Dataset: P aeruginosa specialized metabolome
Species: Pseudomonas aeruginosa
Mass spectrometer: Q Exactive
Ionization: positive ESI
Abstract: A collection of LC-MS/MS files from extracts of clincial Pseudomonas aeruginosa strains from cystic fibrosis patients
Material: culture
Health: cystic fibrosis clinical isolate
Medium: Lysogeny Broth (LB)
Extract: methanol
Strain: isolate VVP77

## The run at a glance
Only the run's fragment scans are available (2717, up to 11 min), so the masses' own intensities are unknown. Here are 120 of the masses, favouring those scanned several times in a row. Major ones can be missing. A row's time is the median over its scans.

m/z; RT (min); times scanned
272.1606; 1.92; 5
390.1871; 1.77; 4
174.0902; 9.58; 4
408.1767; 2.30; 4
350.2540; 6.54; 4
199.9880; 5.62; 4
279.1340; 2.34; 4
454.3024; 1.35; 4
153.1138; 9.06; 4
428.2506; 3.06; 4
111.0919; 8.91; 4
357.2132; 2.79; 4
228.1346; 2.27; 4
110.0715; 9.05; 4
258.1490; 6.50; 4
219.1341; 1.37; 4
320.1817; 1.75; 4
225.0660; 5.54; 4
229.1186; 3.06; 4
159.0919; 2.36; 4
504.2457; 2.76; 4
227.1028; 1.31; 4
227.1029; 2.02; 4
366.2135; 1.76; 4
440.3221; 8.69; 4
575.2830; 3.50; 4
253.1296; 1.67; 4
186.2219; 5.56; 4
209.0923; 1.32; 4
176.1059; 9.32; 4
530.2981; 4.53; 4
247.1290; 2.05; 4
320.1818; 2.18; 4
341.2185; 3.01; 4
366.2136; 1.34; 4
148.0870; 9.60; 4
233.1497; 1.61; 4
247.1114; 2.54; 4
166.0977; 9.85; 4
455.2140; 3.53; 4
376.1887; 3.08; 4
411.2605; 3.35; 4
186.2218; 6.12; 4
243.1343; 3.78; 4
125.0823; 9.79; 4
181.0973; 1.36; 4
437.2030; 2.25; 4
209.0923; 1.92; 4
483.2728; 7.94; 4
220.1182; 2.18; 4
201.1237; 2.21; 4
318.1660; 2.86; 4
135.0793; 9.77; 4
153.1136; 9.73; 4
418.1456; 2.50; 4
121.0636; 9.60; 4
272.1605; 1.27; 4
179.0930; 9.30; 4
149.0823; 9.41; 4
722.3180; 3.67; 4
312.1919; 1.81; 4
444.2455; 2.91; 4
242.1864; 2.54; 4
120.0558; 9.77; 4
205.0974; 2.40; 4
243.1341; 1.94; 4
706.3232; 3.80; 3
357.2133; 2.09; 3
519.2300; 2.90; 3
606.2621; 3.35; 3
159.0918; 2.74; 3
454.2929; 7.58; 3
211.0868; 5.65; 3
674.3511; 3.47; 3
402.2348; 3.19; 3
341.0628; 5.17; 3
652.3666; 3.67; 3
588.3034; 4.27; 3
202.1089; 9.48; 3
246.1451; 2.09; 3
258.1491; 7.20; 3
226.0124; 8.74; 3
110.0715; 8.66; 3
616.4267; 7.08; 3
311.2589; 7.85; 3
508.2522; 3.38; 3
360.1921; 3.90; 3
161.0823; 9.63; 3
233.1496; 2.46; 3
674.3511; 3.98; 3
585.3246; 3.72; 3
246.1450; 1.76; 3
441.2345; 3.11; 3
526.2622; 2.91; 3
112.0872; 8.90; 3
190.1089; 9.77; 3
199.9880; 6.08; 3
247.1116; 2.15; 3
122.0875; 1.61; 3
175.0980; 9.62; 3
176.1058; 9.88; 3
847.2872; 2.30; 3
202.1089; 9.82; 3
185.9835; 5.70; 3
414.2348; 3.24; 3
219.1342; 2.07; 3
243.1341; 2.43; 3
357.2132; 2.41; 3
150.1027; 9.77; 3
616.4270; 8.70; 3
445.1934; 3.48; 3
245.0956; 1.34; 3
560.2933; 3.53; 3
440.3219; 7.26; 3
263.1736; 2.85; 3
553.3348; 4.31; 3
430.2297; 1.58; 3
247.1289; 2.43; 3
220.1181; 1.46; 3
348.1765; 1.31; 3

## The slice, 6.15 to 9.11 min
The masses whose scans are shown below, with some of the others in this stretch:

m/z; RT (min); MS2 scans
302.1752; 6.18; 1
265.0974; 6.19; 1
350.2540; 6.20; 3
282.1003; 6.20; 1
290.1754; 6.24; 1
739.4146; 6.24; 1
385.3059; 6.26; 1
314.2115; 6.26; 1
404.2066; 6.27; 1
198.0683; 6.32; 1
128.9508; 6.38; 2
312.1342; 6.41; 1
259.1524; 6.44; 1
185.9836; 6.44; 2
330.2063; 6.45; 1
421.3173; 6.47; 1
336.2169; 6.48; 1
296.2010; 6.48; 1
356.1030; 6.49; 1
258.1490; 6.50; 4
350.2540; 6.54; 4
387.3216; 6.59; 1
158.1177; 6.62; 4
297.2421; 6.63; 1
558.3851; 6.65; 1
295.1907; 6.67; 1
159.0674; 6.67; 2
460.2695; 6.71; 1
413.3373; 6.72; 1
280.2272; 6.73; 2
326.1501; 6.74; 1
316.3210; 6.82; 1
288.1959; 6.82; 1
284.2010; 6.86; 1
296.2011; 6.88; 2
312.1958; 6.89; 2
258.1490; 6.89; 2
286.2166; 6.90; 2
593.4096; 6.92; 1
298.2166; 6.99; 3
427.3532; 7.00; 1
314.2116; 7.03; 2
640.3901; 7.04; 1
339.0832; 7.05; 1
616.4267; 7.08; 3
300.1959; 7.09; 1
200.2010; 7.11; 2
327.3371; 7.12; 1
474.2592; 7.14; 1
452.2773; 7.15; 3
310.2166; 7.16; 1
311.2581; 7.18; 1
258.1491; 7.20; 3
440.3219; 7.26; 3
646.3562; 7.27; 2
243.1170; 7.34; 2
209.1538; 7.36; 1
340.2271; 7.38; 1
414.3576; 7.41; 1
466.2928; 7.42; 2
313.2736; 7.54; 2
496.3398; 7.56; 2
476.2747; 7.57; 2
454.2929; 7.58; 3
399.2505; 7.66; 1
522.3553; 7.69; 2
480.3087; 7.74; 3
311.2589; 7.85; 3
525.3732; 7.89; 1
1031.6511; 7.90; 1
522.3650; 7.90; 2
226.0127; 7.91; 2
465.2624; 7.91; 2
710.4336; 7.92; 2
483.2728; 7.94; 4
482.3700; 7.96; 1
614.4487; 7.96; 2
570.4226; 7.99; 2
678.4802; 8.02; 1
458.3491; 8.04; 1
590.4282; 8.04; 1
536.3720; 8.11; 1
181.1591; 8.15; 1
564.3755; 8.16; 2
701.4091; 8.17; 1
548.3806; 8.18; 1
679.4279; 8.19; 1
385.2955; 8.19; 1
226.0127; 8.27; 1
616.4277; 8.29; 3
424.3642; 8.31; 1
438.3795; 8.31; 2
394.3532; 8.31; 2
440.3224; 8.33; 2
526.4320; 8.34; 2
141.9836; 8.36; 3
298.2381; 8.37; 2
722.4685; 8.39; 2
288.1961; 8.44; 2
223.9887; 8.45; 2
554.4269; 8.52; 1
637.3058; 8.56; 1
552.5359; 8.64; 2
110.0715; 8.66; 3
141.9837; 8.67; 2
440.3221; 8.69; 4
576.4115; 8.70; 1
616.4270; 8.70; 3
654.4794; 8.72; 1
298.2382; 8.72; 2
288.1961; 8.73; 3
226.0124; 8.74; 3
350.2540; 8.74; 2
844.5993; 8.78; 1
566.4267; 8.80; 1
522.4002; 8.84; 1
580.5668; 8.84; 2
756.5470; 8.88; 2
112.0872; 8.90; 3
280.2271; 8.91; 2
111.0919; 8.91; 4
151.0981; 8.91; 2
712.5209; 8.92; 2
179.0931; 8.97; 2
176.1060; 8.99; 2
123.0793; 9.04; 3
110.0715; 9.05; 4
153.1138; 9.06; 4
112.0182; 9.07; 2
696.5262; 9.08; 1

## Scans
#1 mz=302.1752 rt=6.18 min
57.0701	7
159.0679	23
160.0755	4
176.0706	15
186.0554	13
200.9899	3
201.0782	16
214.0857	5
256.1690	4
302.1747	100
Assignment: Likely formula C18H23NO3 ([M+H]+, ion C18H24NO3+). Estimated probability 0.97. Class: Quinolines and derivatives.
Assigned peaks: 57.0701 C4H9+; 159.0679 C10H9NO+•; 160.0755 C10H10NO+; 176.0706 C10H10NO2+; 186.0554 C11H8NO2+; 201.0782 C12H11NO2+•; 214.0857 C13H12NO2+; 256.1690 C17H22NO+; 302.1747 C18H24NO3+ (precursor)

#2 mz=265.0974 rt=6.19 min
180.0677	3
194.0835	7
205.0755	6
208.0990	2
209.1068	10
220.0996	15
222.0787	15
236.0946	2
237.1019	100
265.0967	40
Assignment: Composition C16H13N2O2+; not identified further. Estimated probability 0.99.
Assigned peaks: 205.0755 C14H9N2+; 209.1068 C14H13N2+; 220.0996 C15H12N2+•; 222.0787 C14H10N2O+•; 237.1019 C15H13N2O+; 265.0967 C16H13N2O2+ (precursor)

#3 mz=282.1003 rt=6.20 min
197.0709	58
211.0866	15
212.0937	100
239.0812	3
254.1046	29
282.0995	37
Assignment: Precursor loses CO to 254.1046. Tentative formulas, best first: C13H17ClN3O2+, score 0.64. If right, neutral C13H16ClN3O2, [M+H]+. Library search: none.

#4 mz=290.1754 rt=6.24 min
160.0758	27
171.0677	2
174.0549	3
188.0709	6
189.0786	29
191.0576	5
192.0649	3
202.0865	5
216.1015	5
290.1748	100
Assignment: Composition C17H24NO3+; not identified further. Estimated probability 1.00. Class: Quinolines and derivatives.
Assigned peaks: 160.0758 C10H10NO+; 174.0549 C10H8NO2+; 188.0709 C11H10NO2+; 189.0786 C11H11NO2+•; 191.0576 C10H9NO3+•; 192.0649 C10H10NO3+; 202.0865 C12H12NO2+; 216.1015 C13H14NO2+; 290.1748 C17H24NO3+ (precursor)

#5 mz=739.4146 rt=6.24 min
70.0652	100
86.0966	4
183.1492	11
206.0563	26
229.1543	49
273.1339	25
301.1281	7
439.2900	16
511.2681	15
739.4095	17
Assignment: Ion formula probably C37H55N8O8+. Estimated probability 0.71.
Assigned peaks: 70.0652 C4H8N+; 86.0966 C5H12N+; 183.1492 C10H19N2O+; 206.0563 C9H8N3O3+; 229.1543 C11H21N2O3+; 301.1281 C14H21O7+; 511.2681 C30H39O7+; 739.4095 C37H55N8O8+ (precursor)

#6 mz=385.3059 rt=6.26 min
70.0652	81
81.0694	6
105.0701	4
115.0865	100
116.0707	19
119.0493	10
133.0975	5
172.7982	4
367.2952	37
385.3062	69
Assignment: Likely formula C21H40N2O4 ([M+H]+, ion C21H41N2O4+). Estimated probability 0.88. Class: Carboxylic acids and derivatives.
Assigned peaks: 70.0652 C4H8N+; 81.0694 C6H9+; 105.0701 C8H9+; 115.0865 C5H11N2O+; 116.0707 C5H10NO2+; 119.0493 C8H7O+; 133.0975 C5H13N2O2+; 367.2952 C21H39N2O3+; 385.3062 C21H41N2O4+ (precursor)

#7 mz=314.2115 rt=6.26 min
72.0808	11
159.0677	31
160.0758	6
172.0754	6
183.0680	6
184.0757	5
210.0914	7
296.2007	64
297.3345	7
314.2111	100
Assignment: Likely formula C20H27NO2 ([M+H]+, ion C20H28NO2+). Estimated probability 0.94. Class: Quinolines and derivatives.
Assigned peaks: 72.0808 C4H10N+; 159.0677 C10H9NO+•; 160.0758 C10H10NO+; 172.0754 C11H10NO+; 183.0680 C12H9NO+•; 184.0757 C12H10NO+; 296.2007 C20H26NO+; 314.2111 C20H28NO2+ (precursor)

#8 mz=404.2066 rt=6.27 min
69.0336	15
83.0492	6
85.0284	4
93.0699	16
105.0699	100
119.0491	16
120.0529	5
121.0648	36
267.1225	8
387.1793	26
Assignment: Likely formula C22H26O6 ([M+NH4]+, ion C22H30NO6+). Estimated probability 0.97.
Assigned peaks: 69.0336 C4H5O+; 83.0492 C5H7O+; 85.0284 C4H5O2+; 93.0699 C7H9+; 105.0699 C8H9+; 119.0491 C8H7O+; 121.0648 C8H9O+; 267.1225 C14H19O5+; 387.1793 C22H27O6+
Possible structures for C22H26O6 [M+NH4]+ (probability): 0.47 Cc1ccc(C2OC3COC(c4ccc(C)cc4)OC3C(C(O)CO)O2)cc1; 0.06 Cc1cccc(C2OC3COC(c4cccc(C)c4)OC3C(C(O)CO)O2)c1; 0.05 Cc1ccccc1C1OC2COC(c3ccccc3C)OC2C(C(O)CO)O1; 0.04 Cc1ccc(C2OCC(C3OC(c4ccc(C)cc4)OC3C(O)CO)O2)cc1; 0.38 not listed

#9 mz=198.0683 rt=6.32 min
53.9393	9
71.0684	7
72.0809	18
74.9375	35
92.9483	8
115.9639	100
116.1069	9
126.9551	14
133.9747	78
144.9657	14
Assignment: Low-mass fragments fit 72.0809 C4H10N+. No formula scored well. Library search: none.

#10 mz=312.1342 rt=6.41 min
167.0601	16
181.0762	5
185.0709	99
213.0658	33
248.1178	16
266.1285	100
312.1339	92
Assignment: Likely formula C17H17N3O3 ([M+H]+, ion C17H18N3O3+). Estimated probability 1.00.
Assigned peaks: 167.0601 C11H7N2+; 181.0762 C12H9N2+; 185.0709 C11H9N2O+; 213.0658 C12H9N2O2+; 248.1178 C16H14N3+; 266.1285 C16H16N3O+; 312.1339 C17H18N3O3+ (precursor)
Possible structures for C17H17N3O3 [M+H]+ (probability): 0.31 CC(C)C(NC(=O)c1cc2c(cn1)[nH]c1ccccc12)C(=O)O; 0.09 CC(C)C(NC(=O)c1nccc2c1[nH]c1ccccc12)C(=O)O (in silico); 0.60 not listed

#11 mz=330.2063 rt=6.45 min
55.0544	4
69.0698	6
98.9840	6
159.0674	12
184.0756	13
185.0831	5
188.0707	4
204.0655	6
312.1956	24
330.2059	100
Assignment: Best formula C20H27NO3 as [M+H]+; not identified further.
Assigned peaks: 55.0544 C4H7+; 69.0698 C5H9+; 159.0674 C10H9NO+•; 184.0756 C12H10NO+; 185.0831 C12H11NO+•; 188.0707 C11H10NO2+; 204.0655 C11H10NO3+; 312.1956 C20H26NO2+; 330.2059 C20H28NO3+ (precursor)

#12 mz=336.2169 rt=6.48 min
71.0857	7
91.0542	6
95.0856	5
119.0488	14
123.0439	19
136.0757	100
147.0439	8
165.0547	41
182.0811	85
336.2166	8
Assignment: Putatively C10:0 N-Acyl Tyrosine (C19H29NO4, [M+H]+): CCCCCCCCCC(=O)NC(Cc1ccc(O)cc1)C(=O)O. Class: Organic acids and derivatives / Carboxylic acids and derivatives.
Assigned peaks: 71.0857 C5H11+; 91.0542 C7H7+ benzyl/tropylium; 95.0856 C7H11+; 119.0488 C8H7O+; 123.0439 C7H7O2+; 136.0757 C8H10NO+ tyrosine immonium; 147.0439 C9H7O2+; 165.0547 C9H9O3+; 182.0811 C9H12NO3+; 336.2166 C19H30NO4+ (precursor)

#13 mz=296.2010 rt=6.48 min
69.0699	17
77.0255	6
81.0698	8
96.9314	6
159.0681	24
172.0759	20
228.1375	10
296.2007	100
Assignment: Composition C20H26NO+; not identified further. Estimated probability 0.97. Class: Quinolines and derivatives.
Assigned peaks: 69.0699 C5H9+; 77.0255 C5H3N+•; 81.0698 C6H9+; 159.0681 C10H9NO+•; 172.0759 C11H10NO+; 228.1375 C15H18NO+; 296.2007 C20H26NO+ (precursor)

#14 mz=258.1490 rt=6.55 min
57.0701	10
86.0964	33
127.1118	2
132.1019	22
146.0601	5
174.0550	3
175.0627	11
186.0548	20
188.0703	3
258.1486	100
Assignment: Likely formula C16H19NO2 ([M+H]+, ion C16H20NO2+). Estimated probability 0.92. Class: Quinolines and derivatives.
Assigned peaks: 57.0701 C4H9+; 86.0964 C5H12N+; 127.1118 C8H15O+; 132.1019 C6H14NO2+; 146.0601 C9H8NO+; 174.0550 C10H8NO2+; 175.0627 C10H9NO2+•; 186.0548 C11H8NO2+; 188.0703 C11H10NO2+; 258.1486 C16H20NO2+ (precursor)

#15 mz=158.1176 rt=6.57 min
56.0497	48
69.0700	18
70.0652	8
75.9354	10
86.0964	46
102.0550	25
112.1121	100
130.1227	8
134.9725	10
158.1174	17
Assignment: Likely formula C8H15NO2 ([M+H]+, ion C8H16NO2+). Estimated probability 0.80. Class: Carboxylic acids and derivatives.
Assigned peaks: 56.0497 C3H6N+; 69.0700 C5H9+; 70.0652 C4H8N+; 86.0964 C5H12N+; 102.0550 C4H8NO2+; 112.1121 C7H14N+; 130.1227 C7H16NO+; 158.1174 C8H16NO2+ (precursor)

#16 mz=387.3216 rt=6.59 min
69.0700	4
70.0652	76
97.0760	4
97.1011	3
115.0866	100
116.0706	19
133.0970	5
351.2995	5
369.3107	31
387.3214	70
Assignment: Level 3: C21H42N2O4 | [M+H]+ | 3-hydroxyhexadecanoyl ornithine or isomer | CCCCCCCCCCCCCC(O)CC(=O)NC(CCCN)C(=O)O Branching and double-bond position are not determined by this spectrum.
Assigned peaks: 69.0700 C5H9+; 70.0652 C4H8N+; 97.1011 C7H13+; 115.0866 C5H11N2O+; 116.0706 C5H10NO2+; 133.0970 C5H13N2O2+; 351.2995 C21H39N2O2+; 369.3107 C21H41N2O3+; 387.3214 C21H43N2O4+ (precursor)

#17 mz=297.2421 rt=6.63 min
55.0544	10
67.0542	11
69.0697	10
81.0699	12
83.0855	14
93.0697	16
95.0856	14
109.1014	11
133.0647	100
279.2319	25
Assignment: Composition C18H33O3+; not identified further. Estimated probability 1.00.
Assigned peaks: 55.0544 C4H7+; 67.0542 C5H7+; 69.0697 C5H9+; 81.0699 C6H9+; 83.0855 C6H11+; 93.0697 C7H9+; 95.0856 C7H11+; 109.1014 C8H13+; 133.0647 C9H9O+; 279.2319 C18H31O2+

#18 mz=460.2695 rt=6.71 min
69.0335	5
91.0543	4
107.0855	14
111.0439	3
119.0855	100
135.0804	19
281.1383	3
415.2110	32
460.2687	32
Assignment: Level 4: C26H38NO6+.
Assigned peaks: 69.0335 C4H5O+; 107.0855 C8H11+; 119.0855 C9H11+; 135.0804 C9H11O+; 415.2110 C24H31O6+; 460.2687 C26H38NO6+ (precursor)

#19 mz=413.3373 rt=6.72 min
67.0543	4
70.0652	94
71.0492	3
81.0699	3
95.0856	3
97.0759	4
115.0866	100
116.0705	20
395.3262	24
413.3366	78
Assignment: Level 3: related to FA 16:1 amide of ornithine, with +C2H4O (+44.0262 Da). Likely C23H44N2O4, observed as [M+H]+.
Assigned peaks: 67.0543 C5H7+; 70.0652 C4H8N+; 71.0492 C4H7O+; 81.0699 C6H9+; 95.0856 C7H11+; 97.0759 C5H9N2+; 115.0866 C5H11N2O+; 116.0705 C5H10NO2+; 395.3262 C23H43N2O3+; 413.3366 C23H45N2O4+ (precursor)

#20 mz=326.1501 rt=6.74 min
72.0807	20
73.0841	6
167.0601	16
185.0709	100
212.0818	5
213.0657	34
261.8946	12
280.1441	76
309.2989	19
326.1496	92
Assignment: Likely formula C18H19N3O3 ([M+H]+, ion C18H20N3O3+). Estimated probability 0.96.
Assigned peaks: 72.0807 C4H10N+; 167.0601 C11H7N2+; 185.0709 C11H9N2O+; 212.0818 C12H10N3O+; 213.0657 C12H9N2O2+; 280.1441 C17H18N3O+; 326.1496 C18H20N3O3+ (precursor)
Possible structures for C18H19N3O3 [M+H]+ (probability): 0.05 CCC(C)C(NC(=O)c1cc2c(cn1)[nH]c1ccccc12)C(=O)O; 0.04 CC(C)CC(NC(=O)c1nccc2c1[nH]c1ccccc12)C(=O)O (in silico); 0.03 CC(C)CC(NC(=O)c1cc2c(cn1)[nH]c1ccccc12)C(=O)O; 0.88 not listed

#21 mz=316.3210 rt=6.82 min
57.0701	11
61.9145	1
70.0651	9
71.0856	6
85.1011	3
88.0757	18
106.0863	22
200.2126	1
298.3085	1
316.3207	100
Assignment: Composition C19H42NO2+; not identified further. Estimated probability 1.00.
Assigned peaks: 57.0701 C4H9+; 71.0856 C5H11+; 85.1011 C6H13+; 316.3207 C19H42NO2+ (precursor)

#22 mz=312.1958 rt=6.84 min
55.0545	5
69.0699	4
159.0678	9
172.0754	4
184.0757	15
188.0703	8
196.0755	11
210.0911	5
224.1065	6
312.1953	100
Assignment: C20H26NO2+ fits the precursor's mass; [M+H]+ of C20H25NO2. Structure not assigned.
Assigned peaks: 55.0545 C4H7+; 69.0699 C5H9+; 159.0678 C10H9NO+•; 172.0754 C11H10NO+; 184.0757 C12H10NO+; 188.0703 C11H10NO2+; 196.0755 C13H10NO+; 210.0911 C14H12NO+; 224.1065 C15H14NO+; 312.1953 C20H26NO2+ (precursor)

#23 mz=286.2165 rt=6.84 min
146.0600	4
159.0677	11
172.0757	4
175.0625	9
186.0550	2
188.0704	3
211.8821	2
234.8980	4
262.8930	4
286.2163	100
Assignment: Tentatively 2-Decyl-1H-quinolin-4-one, CCCCCCCCCCc1cc(=O)c2ccccc2[nH]1 or a related isomer (C19H27NO, [M+H]+).

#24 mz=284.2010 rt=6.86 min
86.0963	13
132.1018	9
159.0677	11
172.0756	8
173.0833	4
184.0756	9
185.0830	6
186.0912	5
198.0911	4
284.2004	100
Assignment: Tentative formulas, best first: C19H26NO+, score 0.85. If right, neutral C19H25NO, [M+H]+. If C19H26NO+: fragments: 198.0911 C13H12NO+, 186.0912 C12H12NO+, 184.0756 C12H10NO+, 172.0756 C11H10NO+, 86.0963 C5H12N+. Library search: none.

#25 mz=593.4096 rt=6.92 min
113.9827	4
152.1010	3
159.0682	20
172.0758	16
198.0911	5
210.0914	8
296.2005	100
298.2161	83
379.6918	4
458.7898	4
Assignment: Appears at about the same time as scan 23, and together they fit one molecule, C19H27NO, as [M+H]+ there and [2M+Na]+ here. So this ion is probably C38H54N2NaO2+.
Assigned peaks: 159.0682 C10H9NO+•; 172.0758 C11H10NO+; 198.0911 C13H12NO+; 210.0914 C14H12NO+; 296.2005 C20H26NO+; 298.2161 C20H28NO+

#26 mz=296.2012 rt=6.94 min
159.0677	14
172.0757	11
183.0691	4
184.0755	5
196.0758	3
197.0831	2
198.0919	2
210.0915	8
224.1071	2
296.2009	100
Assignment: Tentative formulas, best first: C20H26NO+, score 0.85. If right, neutral C20H25NO, [M+H]+. If C20H26NO+: peaks explained: 224.1071 C15H14NO+, 210.0915 C14H12NO+, 198.0919 C13H12NO+, 196.0758 C13H10NO+, 184.0755 C12H10NO+, 172.0757 C11H10NO+. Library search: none. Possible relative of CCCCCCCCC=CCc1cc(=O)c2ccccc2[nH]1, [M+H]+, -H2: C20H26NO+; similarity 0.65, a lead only.

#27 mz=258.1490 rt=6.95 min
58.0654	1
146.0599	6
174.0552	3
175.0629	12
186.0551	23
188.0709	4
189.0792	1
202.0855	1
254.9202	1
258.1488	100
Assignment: Likely formula C16H19NO2 ([M+H]+, ion C16H20NO2+). Estimated probability 0.96. Class: Quinolines and derivatives.
Assigned peaks: 58.0654 C3H8N+; 146.0599 C9H8NO+; 174.0552 C10H8NO2+; 175.0629 C10H9NO2+•; 186.0551 C11H8NO2+; 188.0709 C11H10NO2+; 202.0855 C12H12NO2+; 258.1488 C16H20NO2+ (precursor)
Possible structures for C16H19NO2 [M+H]+ (probability): 0.11 CCCCCC=Cc1[nH]c2ccccc2c(=O)c1O (in silico); 0.10 3-[(E)-hept-2-enyl]-1-hydroxyquinolin-4-one, CCCCC=CCc1cn(O)c2ccccc2c1=O; 0.79 not listed

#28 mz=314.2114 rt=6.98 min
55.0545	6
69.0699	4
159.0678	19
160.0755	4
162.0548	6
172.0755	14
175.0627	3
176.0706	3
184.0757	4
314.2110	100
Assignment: Level 3: related to the [M+H]+ ion of a known compound, CCCCCC=CCc1c(C)c(O)c2ccccc2[n+]1[O-], with +C2H4 (+28.0313 Da). Formula C20H27NO2, [M+H]+. The link is tentative.
Assigned peaks: 159.0678 C10H9NO+•; 160.0755 C10H10NO+; 162.0548 C9H8NO2+; 172.0755 C11H10NO+; 175.0627 C10H9NO2+•; 176.0706 C10H10NO2+; 184.0757 C12H10NO+; 314.2110 C20H28NO2+ (precursor)

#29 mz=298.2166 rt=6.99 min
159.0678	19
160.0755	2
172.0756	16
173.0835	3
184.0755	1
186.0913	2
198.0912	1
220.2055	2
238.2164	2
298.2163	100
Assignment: Level 3: C20H27NO | [M+H]+ | CCCCCCCCC=CCc1cc(=O)c2ccccc2[nH]1 or isomer Chain, branch and double-bond positions are not determined.
Assigned peaks: 159.0678 C10H9NO+•; 160.0755 C10H10NO+; 172.0756 C11H10NO+; 173.0835 C11H11NO+•; 184.0755 C12H10NO+; 186.0913 C12H12NO+; 198.0912 C13H12NO+; 298.2163 C20H28NO+ (precursor)

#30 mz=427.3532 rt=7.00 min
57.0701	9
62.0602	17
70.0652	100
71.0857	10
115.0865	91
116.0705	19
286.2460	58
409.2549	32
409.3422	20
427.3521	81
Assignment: Likely formula C24H46N2O4 ([M+H]+, ion C24H47N2O4+). Estimated probability 0.94. Class: Carboxylic acids and derivatives.
Assigned peaks: 57.0701 C4H9+; 62.0602 C2H8NO+; 70.0652 C4H8N+; 71.0857 C5H11+; 115.0865 C5H11N2O+; 116.0705 C5H10NO2+; 409.3422 C24H45N2O3+; 427.3521 C24H47N2O4+ (precursor)
Possible structures for C24H46N2O4 [M+H]+ (probability): 0.11 CCCCCCCCCC(=O)CCCCCCCCC(=O)NC(CCCN)C(=O)O (in silico); 0.89 not listed

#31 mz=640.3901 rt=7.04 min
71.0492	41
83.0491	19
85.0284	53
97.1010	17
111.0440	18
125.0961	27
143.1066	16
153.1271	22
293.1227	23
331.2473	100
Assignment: Likely formula C30H54O13 ([M+NH4]+, ion C30H58NO13+). Estimated probability 1.00.
Assigned peaks: 71.0492 C4H7O+; 83.0491 C5H7O+; 85.0284 C4H5O2+; 97.1010 C7H13+; 111.0440 C6H7O2+; 125.0961 C8H13O+; 143.1066 C8H15O2+; 153.1271 C10H17O+; 293.1227 C12H21O8+; 331.2473 C18H35O5+
Possible structures for C30H54O13 [M+NH4]+ (probability): 0.10 CCCCCCCC(CC(=O)OC(CCCCC)CC(=O)O)OC1OC(C)C(O)C(O)C1OC1OC(C)C(O)C(O)C1O; 0.06 CCCCCCCC(CC(=O)O)OC(=O)CC(CCCCC)OC1OC(C)C(O)C(O)C1OC1OC(C)C(O)C(O)C1O; 0.84 not listed

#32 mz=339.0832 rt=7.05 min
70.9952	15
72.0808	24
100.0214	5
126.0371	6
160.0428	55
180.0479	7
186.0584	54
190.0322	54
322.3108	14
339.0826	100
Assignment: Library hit: Pyochelin Methyl Ester; C15H18N2O3S2; [M+H]+; COC(=O)C1CSC(C2CSC(c3ccccc3O)=N2)N1C. Compound class: Organic acids and derivatives > Carboxylic acids and derivatives.
Assigned peaks: 70.9952 C3H3S+; 72.0808 C4H10N+; 100.0214 C4H6NS+; 126.0371 C6H8NS+; 160.0428 C6H10NO2S+; 180.0479 C9H10NOS+; 186.0584 C8H12NO2S+; 190.0322 C10H8NOS+; 339.0826 C15H19N2O3S2+ (precursor)

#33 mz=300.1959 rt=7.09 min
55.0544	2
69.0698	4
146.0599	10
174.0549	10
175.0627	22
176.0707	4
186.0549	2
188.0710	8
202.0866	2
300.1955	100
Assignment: Likely formula C19H25NO2 ([M+H]+, ion C19H26NO2+). Estimated probability 0.93. Class: Quinolines and derivatives.
Assigned peaks: 55.0544 C4H7+; 69.0698 C5H9+; 146.0599 C9H8NO+; 174.0549 C10H8NO2+; 175.0627 C10H9NO2+•; 176.0707 C10H10NO2+; 186.0549 C11H8NO2+; 188.0710 C11H10NO2+; 202.0866 C12H12NO2+; 300.1955 C19H26NO2+ (precursor)

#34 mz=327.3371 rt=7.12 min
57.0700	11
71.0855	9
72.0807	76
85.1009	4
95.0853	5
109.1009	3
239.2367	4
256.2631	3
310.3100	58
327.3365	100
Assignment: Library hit: palmitoylputrescine; C20H42N2O; [M+H]+; CCCCCCCCCCCCCCCC(=O)NCCCCN. Chain, branch and double-bond positions are not determined. Compound class: Lipids and lipid-like molecules / Fatty Acyls.
Assigned peaks: 57.0700 C4H9+; 71.0855 C5H11+; 72.0807 C4H10N+; 85.1009 C6H13+; 95.0853 C7H11+; 109.1009 C8H13+; 239.2367 C16H31O+; 256.2631 C16H34NO+; 310.3100 C20H40NO+; 327.3365 C20H43N2O+ (precursor)

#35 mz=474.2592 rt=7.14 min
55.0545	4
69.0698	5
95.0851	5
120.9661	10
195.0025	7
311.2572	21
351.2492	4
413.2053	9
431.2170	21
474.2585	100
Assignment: Likely formula C21H42NO7P ([M+Na]+, ion C21H42NNaO7P+). Estimated probability 0.92. Class: Glycerophospholipids.
Assigned peaks: 55.0545 C4H7+; 69.0698 C5H9+; 95.0851 C7H11+; 195.0025 C3H9NaO6P+; 311.2572 C19H35O3+; 351.2492 C19H36NaO4+; 413.2053 C19H35NaO6P+; 431.2170 C19H37NaO7P+; 474.2585 C21H42NNaO7P+ (precursor)

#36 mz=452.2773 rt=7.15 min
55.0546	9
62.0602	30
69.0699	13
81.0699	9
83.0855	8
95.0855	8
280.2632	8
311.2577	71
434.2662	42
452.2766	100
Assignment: Comes out with scan 35, and together they fit one molecule, C21H42NO7P, as [M+Na]+ there and [M+H]+ here. LPE 16:1, C21H42NO7P, [M+H]+; lysophosphatidylethanolamine by its class-specific fragments.
Assigned peaks: 55.0546 C4H7+; 62.0602 C2H8NO+; 69.0699 C5H9+; 81.0699 C6H9+; 83.0855 C6H11+; 95.0855 C7H11+; 280.2632 C18H34NO+; 311.2577 C19H35O3+; 434.2662 C21H41NO6P+; 452.2766 C21H43NO7P+ (precursor)

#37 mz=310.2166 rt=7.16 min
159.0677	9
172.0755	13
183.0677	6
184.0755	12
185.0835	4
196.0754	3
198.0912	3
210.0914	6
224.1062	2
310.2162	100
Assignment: Best formula C21H27NO as [M+H]+; not identified further.
Assigned peaks: 159.0677 C10H9NO+•; 172.0755 C11H10NO+; 183.0677 C12H9NO+•; 184.0755 C12H10NO+; 185.0835 C12H11NO+•; 196.0754 C13H10NO+; 198.0912 C13H12NO+; 210.0914 C14H12NO+; 224.1062 C15H14NO+; 310.2162 C21H28NO+ (precursor)

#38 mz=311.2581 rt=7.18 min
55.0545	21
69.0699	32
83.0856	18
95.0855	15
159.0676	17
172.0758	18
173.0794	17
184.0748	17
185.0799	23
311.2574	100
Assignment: Low-mass fragments fit 95.0855 C7H11+, 83.0856 C6H11+, 69.0699 C5H9+, 55.0545 C4H7+. No formula scored well. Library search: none.

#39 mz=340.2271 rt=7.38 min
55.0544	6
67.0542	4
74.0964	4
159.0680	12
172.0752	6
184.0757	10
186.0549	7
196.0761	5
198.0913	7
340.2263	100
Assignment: Tentative formulas, best first: C22H30NO2+, score 0.78. If right, neutral C22H29NO2, [M+H]+. If C22H30NO2+: assigned ions: 198.0913 C13H12NO+, 196.0761 C13H10NO+, 186.0549 C11H8NO2+, 184.0757 C12H10NO+, 172.0752 C11H10NO+, 74.0964 C4H12N+, 67.0542 C5H7+, 55.0544 C4H7+. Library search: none.

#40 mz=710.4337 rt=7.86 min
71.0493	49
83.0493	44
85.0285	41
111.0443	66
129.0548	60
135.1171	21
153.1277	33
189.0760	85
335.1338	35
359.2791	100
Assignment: Low-mass fragments fit 153.1277 C10H17O+, 135.1171 C10H15+, 129.0548 C6H9O3+, 111.0443 C6H7O2+, 85.0285 C4H5O2+, 83.0493 C5H7O+, 71.0493 C4H7O+. Tentative formulas, best first: C34H64NO14+, score 0.33. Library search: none.

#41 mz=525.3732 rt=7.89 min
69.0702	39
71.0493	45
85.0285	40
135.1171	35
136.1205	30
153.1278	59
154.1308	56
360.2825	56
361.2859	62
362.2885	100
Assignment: Low-mass fragments fit 153.1278 C10H17O+, 135.1171 C10H15+, 85.0285 C4H5O2+, 71.0493 C4H7O+, 69.0702 C5H9+. No formula scored well. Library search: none.

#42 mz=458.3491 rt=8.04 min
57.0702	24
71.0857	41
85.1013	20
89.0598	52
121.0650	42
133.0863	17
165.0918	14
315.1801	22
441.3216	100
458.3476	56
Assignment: Tentatively CCCCCCC(C)(C)c1ccc(OCCOCCOCCOCCOCCO)cc1 or a related isomer (C25H44O6, [M+NH4]+). Estimated probability 0.52. Class: Benzene and substituted derivatives.
Assigned peaks: 57.0702 C4H9+; 71.0857 C5H11+; 85.1013 C6H13+; 121.0650 C8H9O+; 165.0918 C10H13O2+; 315.1801 C16H27O6+; 441.3216 C25H45O6+; 458.3476 C25H48NO6+ (precursor)
Possible structures for C25H44O6 [M+NH4]+ (probability): 0.40 CCCCCCC(C)(C)c1ccc(OCCOCCOCCOCCOCCO)cc1; 0.12 CCCCCCCCCc1ccc(OCCOCCOCCOCCOCCO)cc1; 0.03 CCC(C)CCC(CC)c1ccc(OCCOCCOCCOCCOCCO)cc1; 0.45 not listed

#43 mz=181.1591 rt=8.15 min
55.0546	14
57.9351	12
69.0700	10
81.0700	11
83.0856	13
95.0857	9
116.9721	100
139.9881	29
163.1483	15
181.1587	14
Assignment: Composition C12H21O+; not identified further. Much of the strong signal is not assigned to this ion.

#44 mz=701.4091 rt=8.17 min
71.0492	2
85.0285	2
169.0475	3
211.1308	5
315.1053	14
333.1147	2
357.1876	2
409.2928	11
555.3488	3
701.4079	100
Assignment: Tentatively CCCCCCCCCC(CC(=O)O)OC(=O)CC(CCCCCCC)OC1OC(C)C(O)C(O)C1OC1OC(C)C(O)C(O)C1O or a related isomer (C34H62O13, [M+Na]+). Estimated probability 0.52. Class: Fatty Acyls.
Assigned peaks: 71.0492 C4H7O+; 85.0285 C4H5O2+; 169.0475 C6H10NaO4+; 211.1308 C10H20NaO3+; 315.1053 C12H20NaO8+; 333.1147 C12H22NaO9+; 357.1876 C16H30NaO7+; 409.2928 C22H42NaO5+; 555.3488 C28H52NaO9+; 701.4079 C34H62NaO13+ (precursor)
Possible structures for C34H62O13 [M+Na]+ (probability): 0.18 CCCCCCCCCC(CC(=O)O)OC(=O)CC(CCCCCCC)OC1OC(C)C(O)C(O)C1OC1OC(C)C(O)C(O)C1O; 0.03 CCCCCCCCCC(CC(=O)O)OC(=O)CC(CCCCCCC)OC1OC(C)C(O)C(O)C1(O)C1OC(C)C(O)C(O)C1O; 0.79 not listed

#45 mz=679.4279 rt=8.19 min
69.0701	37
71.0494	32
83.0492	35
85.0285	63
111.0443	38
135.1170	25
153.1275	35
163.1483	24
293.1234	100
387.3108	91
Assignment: Appears at about the same time as scan 44, and the two masses fit one molecule, C34H62O13, as [M+Na]+ there and [M+H]+ here. Without that clue: Tentatively CCCCCCCCCC(CC(=O)OC(CCCCCCC)CC(=O)O)OC1OC(C)C(O)C(O)C1OC1OC(C)C(O)C(O)C1O or a related isomer (C34H62O13, [M+H]+). Estimated probability 0.52. Class: Fatty Acyls.
Assigned peaks: 69.0701 C5H9+; 71.0494 C4H7O+; 83.0492 C5H7O+; 85.0285 C4H5O2+; 111.0443 C6H7O2+; 135.1170 C10H15+; 153.1275 C10H17O+; 163.1483 C12H19+; 293.1234 C12H21O8+; 387.3108 C22H43O5+
Possible structures for C34H62O13 [M+H]+ (probability): 0.11 CCCCCCCCCC(CC(=O)OC(CCCCCCC)CC(=O)O)OC1OC(C)C(O)C(O)C1OC1OC(C)C(O)C(O)C1O; 0.04 CCCCCCCCCC(CC(=O)O)OC(=O)CC(CCCCCCC)OC1OC(C)C(O)C(O)C1OC1OC(C)C(O)C(O)C1O; 0.85 not listed

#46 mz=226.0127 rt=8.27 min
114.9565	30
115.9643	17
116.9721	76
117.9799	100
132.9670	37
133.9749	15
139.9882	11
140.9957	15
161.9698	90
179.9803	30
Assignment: Likely inorganic or metal-containing ion. Estimated probability 0.80.

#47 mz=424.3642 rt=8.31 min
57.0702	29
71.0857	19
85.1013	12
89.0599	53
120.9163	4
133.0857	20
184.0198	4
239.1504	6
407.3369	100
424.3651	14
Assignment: [M+NH4]+ of C22H46O6; probably Laureth-5, CCCCCCCCCCCCOCCOCCOCCOCCOCCO or a near isomer. Estimated probability 0.75. Class: Organooxygen compounds.
Assigned peaks: 57.0702 C4H9+; 71.0857 C5H11+; 85.1013 C6H13+; 407.3369 C22H47O6+; 424.3651 C22H50NO6+ (precursor)

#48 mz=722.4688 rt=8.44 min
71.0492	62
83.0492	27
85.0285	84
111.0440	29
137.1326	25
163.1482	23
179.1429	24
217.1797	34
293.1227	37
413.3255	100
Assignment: Likely formula C36H64O13 ([M+NH4]+, ion C36H68NO13+). A better scan would help confirm this. Estimated probability 0.93.
Assigned peaks: 71.0492 C4H7O+; 83.0492 C5H7O+; 85.0285 C4H5O2+; 111.0440 C6H7O2+; 137.1326 C10H17+; 163.1482 C12H19+; 179.1429 C12H19O+; 217.1797 C12H25O3+; 293.1227 C12H21O8+; 413.3255 C24H45O5+

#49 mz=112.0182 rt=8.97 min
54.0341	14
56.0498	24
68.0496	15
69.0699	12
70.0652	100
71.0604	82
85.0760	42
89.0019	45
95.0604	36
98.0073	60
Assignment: No formula scored well. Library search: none.

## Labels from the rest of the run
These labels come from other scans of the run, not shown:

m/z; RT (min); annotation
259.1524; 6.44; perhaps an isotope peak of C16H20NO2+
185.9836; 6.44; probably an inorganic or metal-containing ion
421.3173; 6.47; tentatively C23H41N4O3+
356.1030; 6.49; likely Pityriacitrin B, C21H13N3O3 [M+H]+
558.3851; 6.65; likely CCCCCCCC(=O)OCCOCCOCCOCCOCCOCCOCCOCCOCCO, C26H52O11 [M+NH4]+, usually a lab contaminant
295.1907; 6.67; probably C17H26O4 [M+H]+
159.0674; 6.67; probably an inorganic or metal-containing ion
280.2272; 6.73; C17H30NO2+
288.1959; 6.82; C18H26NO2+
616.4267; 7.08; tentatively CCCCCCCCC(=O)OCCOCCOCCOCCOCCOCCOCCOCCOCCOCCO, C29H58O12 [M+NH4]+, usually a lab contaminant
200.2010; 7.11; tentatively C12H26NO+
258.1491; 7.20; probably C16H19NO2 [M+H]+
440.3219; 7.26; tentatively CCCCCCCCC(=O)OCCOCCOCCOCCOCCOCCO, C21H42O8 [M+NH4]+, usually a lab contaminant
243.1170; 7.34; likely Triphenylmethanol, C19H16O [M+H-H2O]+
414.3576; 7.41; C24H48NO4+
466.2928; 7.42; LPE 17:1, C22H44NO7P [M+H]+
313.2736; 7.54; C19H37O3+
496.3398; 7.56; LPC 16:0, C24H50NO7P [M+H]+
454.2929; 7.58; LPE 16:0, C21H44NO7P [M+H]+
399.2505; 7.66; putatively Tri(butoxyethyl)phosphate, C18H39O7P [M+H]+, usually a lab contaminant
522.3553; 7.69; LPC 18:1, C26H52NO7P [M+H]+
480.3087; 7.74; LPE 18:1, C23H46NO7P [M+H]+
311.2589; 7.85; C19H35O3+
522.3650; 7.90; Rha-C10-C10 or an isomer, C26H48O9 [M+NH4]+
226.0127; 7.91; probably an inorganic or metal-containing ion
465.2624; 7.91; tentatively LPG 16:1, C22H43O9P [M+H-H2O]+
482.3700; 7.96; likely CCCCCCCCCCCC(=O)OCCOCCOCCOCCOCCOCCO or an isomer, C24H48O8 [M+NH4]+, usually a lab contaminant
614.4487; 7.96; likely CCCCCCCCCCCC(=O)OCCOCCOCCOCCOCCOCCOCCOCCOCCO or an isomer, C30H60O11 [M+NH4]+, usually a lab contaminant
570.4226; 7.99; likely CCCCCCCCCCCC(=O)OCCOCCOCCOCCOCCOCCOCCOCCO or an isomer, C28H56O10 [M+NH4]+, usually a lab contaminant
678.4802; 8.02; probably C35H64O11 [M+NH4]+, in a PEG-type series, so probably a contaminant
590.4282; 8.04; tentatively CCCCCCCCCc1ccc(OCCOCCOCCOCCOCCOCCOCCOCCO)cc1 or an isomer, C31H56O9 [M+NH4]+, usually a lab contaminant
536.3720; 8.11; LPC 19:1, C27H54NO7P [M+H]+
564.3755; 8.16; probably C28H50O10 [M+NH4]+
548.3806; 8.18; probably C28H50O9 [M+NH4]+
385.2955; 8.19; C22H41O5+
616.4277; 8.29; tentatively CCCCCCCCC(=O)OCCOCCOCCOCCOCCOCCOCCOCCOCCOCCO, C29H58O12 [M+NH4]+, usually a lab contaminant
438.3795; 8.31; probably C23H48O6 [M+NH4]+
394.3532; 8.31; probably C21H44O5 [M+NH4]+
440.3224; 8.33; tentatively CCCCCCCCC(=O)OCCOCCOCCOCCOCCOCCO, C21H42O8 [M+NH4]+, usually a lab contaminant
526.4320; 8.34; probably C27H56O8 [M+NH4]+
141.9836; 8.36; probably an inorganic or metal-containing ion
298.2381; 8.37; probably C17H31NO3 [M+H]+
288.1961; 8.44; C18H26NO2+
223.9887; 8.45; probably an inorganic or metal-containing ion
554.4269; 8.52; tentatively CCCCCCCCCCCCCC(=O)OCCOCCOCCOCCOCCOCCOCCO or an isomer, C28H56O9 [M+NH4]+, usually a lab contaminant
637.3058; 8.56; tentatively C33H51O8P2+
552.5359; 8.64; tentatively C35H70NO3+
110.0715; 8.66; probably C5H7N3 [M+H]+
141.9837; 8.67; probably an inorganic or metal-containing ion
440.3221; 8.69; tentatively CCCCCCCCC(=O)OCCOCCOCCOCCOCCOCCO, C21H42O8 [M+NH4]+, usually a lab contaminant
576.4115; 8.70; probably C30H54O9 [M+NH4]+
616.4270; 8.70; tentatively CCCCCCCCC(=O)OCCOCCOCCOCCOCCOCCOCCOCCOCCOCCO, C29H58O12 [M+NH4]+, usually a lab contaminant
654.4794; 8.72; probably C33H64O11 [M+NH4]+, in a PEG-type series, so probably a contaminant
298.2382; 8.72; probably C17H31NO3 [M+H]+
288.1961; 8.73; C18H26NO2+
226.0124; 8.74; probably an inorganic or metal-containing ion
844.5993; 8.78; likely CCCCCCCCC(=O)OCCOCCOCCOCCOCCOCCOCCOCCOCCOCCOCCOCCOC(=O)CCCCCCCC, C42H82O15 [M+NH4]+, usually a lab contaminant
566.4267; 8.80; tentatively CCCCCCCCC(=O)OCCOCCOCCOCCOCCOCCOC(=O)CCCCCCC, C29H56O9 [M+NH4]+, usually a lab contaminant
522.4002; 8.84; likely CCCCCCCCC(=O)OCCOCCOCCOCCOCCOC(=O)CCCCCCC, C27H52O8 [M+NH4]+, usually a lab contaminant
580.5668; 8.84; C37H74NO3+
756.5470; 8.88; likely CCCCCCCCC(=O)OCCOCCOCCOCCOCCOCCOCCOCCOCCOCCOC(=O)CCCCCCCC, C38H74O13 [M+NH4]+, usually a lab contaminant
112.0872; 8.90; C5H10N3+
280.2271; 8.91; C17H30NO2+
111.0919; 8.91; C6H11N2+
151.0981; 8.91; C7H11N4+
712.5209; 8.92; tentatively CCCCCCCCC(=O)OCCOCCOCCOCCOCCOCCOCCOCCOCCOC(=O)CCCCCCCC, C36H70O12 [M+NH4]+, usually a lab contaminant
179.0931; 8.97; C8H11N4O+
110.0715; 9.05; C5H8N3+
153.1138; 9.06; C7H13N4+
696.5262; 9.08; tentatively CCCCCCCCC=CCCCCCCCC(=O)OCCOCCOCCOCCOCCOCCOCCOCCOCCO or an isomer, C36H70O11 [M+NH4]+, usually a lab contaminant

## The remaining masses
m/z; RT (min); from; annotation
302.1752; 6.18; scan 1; probably C18H23NO3 [M+H]+
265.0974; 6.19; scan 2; C16H13N2O2+
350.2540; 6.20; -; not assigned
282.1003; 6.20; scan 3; not assigned
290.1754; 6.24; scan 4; C17H24NO3+
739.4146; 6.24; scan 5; tentatively C37H55N8O8+
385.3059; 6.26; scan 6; probably C21H40N2O4 [M+H]+
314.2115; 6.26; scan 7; probably C20H27NO2 [M+H]+
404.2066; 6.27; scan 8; probably C22H26O6 [M+NH4]+
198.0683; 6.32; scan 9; not assigned
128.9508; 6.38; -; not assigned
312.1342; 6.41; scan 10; probably C17H17N3O3 [M+H]+
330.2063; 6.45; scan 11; probably C20H27NO3 [M+H]+
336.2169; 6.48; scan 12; putatively C10:0 N-Acyl Tyrosine, C19H29NO4 [M+H]+
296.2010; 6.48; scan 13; C20H26NO+
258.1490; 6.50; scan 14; probably C16H19NO2 [M+H]+
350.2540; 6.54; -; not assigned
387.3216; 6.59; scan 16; tentatively 3-hydroxyhexadecanoyl ornithine or an isomer, C21H42N2O4 [M+H]+
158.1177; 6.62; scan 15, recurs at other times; probably C8H15NO2 [M+H]+ (perhaps background, or a peak's tail)
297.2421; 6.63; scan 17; C18H33O3+
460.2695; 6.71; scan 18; C26H38NO6+
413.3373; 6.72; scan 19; probably C23H44N2O4 [M+H]+
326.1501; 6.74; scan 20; probably C18H19N3O3 [M+H]+
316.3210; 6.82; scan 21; C19H42NO2+
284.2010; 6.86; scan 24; not assigned
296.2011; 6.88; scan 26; not assigned
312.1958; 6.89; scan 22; probably C20H25NO2 [M+H]+
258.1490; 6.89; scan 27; probably C16H19NO2 [M+H]+
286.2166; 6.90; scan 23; tentatively 2-Decyl-1H-quinolin-4-one or an isomer, C19H27NO [M+H]+
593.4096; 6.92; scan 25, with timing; probably [2M+Na]+ of the molecule that gives 286.2166 (tentatively 2-Decyl-1H-quinolin-4-one or an isomer)
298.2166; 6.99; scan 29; tentatively CCCCCCCCC=CCc1cc(=O)c2ccccc2[nH]1 or an isomer, C20H27NO [M+H]+
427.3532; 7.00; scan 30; probably C24H46N2O4 [M+H]+
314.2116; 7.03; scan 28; probably C20H27NO2 [M+H]+
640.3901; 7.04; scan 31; probably C30H54O13 [M+NH4]+
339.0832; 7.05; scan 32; putatively Pyochelin Methyl Ester, C15H18N2O3S2 [M+H]+
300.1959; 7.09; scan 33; probably C19H25NO2 [M+H]+
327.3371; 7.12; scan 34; putatively palmitoylputrescine or an isomer, C20H42N2O [M+H]+
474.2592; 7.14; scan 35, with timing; probably [M+Na]+ of the molecule that gives 452.2773 (LPE 16:1)
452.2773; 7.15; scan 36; LPE 16:1, C21H42NO7P [M+H]+
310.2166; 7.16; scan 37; probably C21H27NO [M+H]+
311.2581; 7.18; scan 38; not assigned
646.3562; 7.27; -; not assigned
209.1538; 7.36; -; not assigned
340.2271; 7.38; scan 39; not assigned
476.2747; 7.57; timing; probably [M+Na]+ of the molecule that gives 454.2929 (LPE 16:0)
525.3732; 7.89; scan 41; not assigned
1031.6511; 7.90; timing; probably [2M+Na]+ of the molecule that gives 522.3650 (Rha-C10-C10 or an isomer)
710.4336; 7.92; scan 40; not assigned
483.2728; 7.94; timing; probably [M+H]+ of the molecule that gives 465.2624 (tentatively LPG 16:1)
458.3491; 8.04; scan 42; tentatively CCCCCCC(C)(C)c1ccc(OCCOCCOCCOCCOCCO)cc1 or an isomer, C25H44O6 [M+NH4]+, usually a lab contaminant
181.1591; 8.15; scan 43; probably C12H21O+ (the spectrum may be mixed)
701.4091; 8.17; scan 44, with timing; tentatively CCCCCCCCCC(CC(=O)O)OC(=O)CC(CCCCCCC)OC1OC(C)C(O)C(O)C1OC1OC(C)C(O)C(O)C1O or an isomer, C34H62O13 [M+Na]+, though it may just be [M+Na]+ of the molecule that gives 679.4279 (C34H62O13)
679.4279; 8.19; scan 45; tentatively CCCCCCCCCC(CC(=O)OC(CCCCCCC)CC(=O)O)OC1OC(C)C(O)C(O)C1OC1OC(C)C(O)C(O)C1O or an isomer, C34H62O13 [M+H]+
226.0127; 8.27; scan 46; probably an inorganic or metal-containing ion
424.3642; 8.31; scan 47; likely Laureth-5 or an isomer, C22H46O6 [M+NH4]+, usually a lab contaminant
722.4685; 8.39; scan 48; probably C36H64O13 [M+NH4]+
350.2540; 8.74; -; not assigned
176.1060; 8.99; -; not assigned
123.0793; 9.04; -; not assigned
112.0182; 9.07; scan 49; not assigned

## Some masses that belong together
- At 6.90 min, 2 masses probably come from one molecule, tentatively 2-Decyl-1H-quinolin-4-one or an isomer (C19H27NO): 286.2166 [M+H]+ and 593.4096 [2M+Na]+.
- At 7.15 min, 2 masses probably come from one molecule, LPE 16:1 (C21H42NO7P): 452.2773 [M+H]+ and 474.2592 [M+Na]+.
- At 7.58 min, 2 masses probably come from one molecule, LPE 16:0 (C21H44NO7P): 454.2929 [M+H]+ and 476.2747 [M+Na]+.
- At 7.90 min, 2 masses probably come from one molecule, Rha-C10-C10 or an isomer (C26H48O9): 522.3650 [M+NH4]+ and 1031.6511 [2M+Na]+.
- At 7.91 min, 2 masses probably come from one molecule, tentatively LPG 16:1 (C22H43O9P): 465.2624 [M+H-H2O]+ and 483.2728 [M+H]+.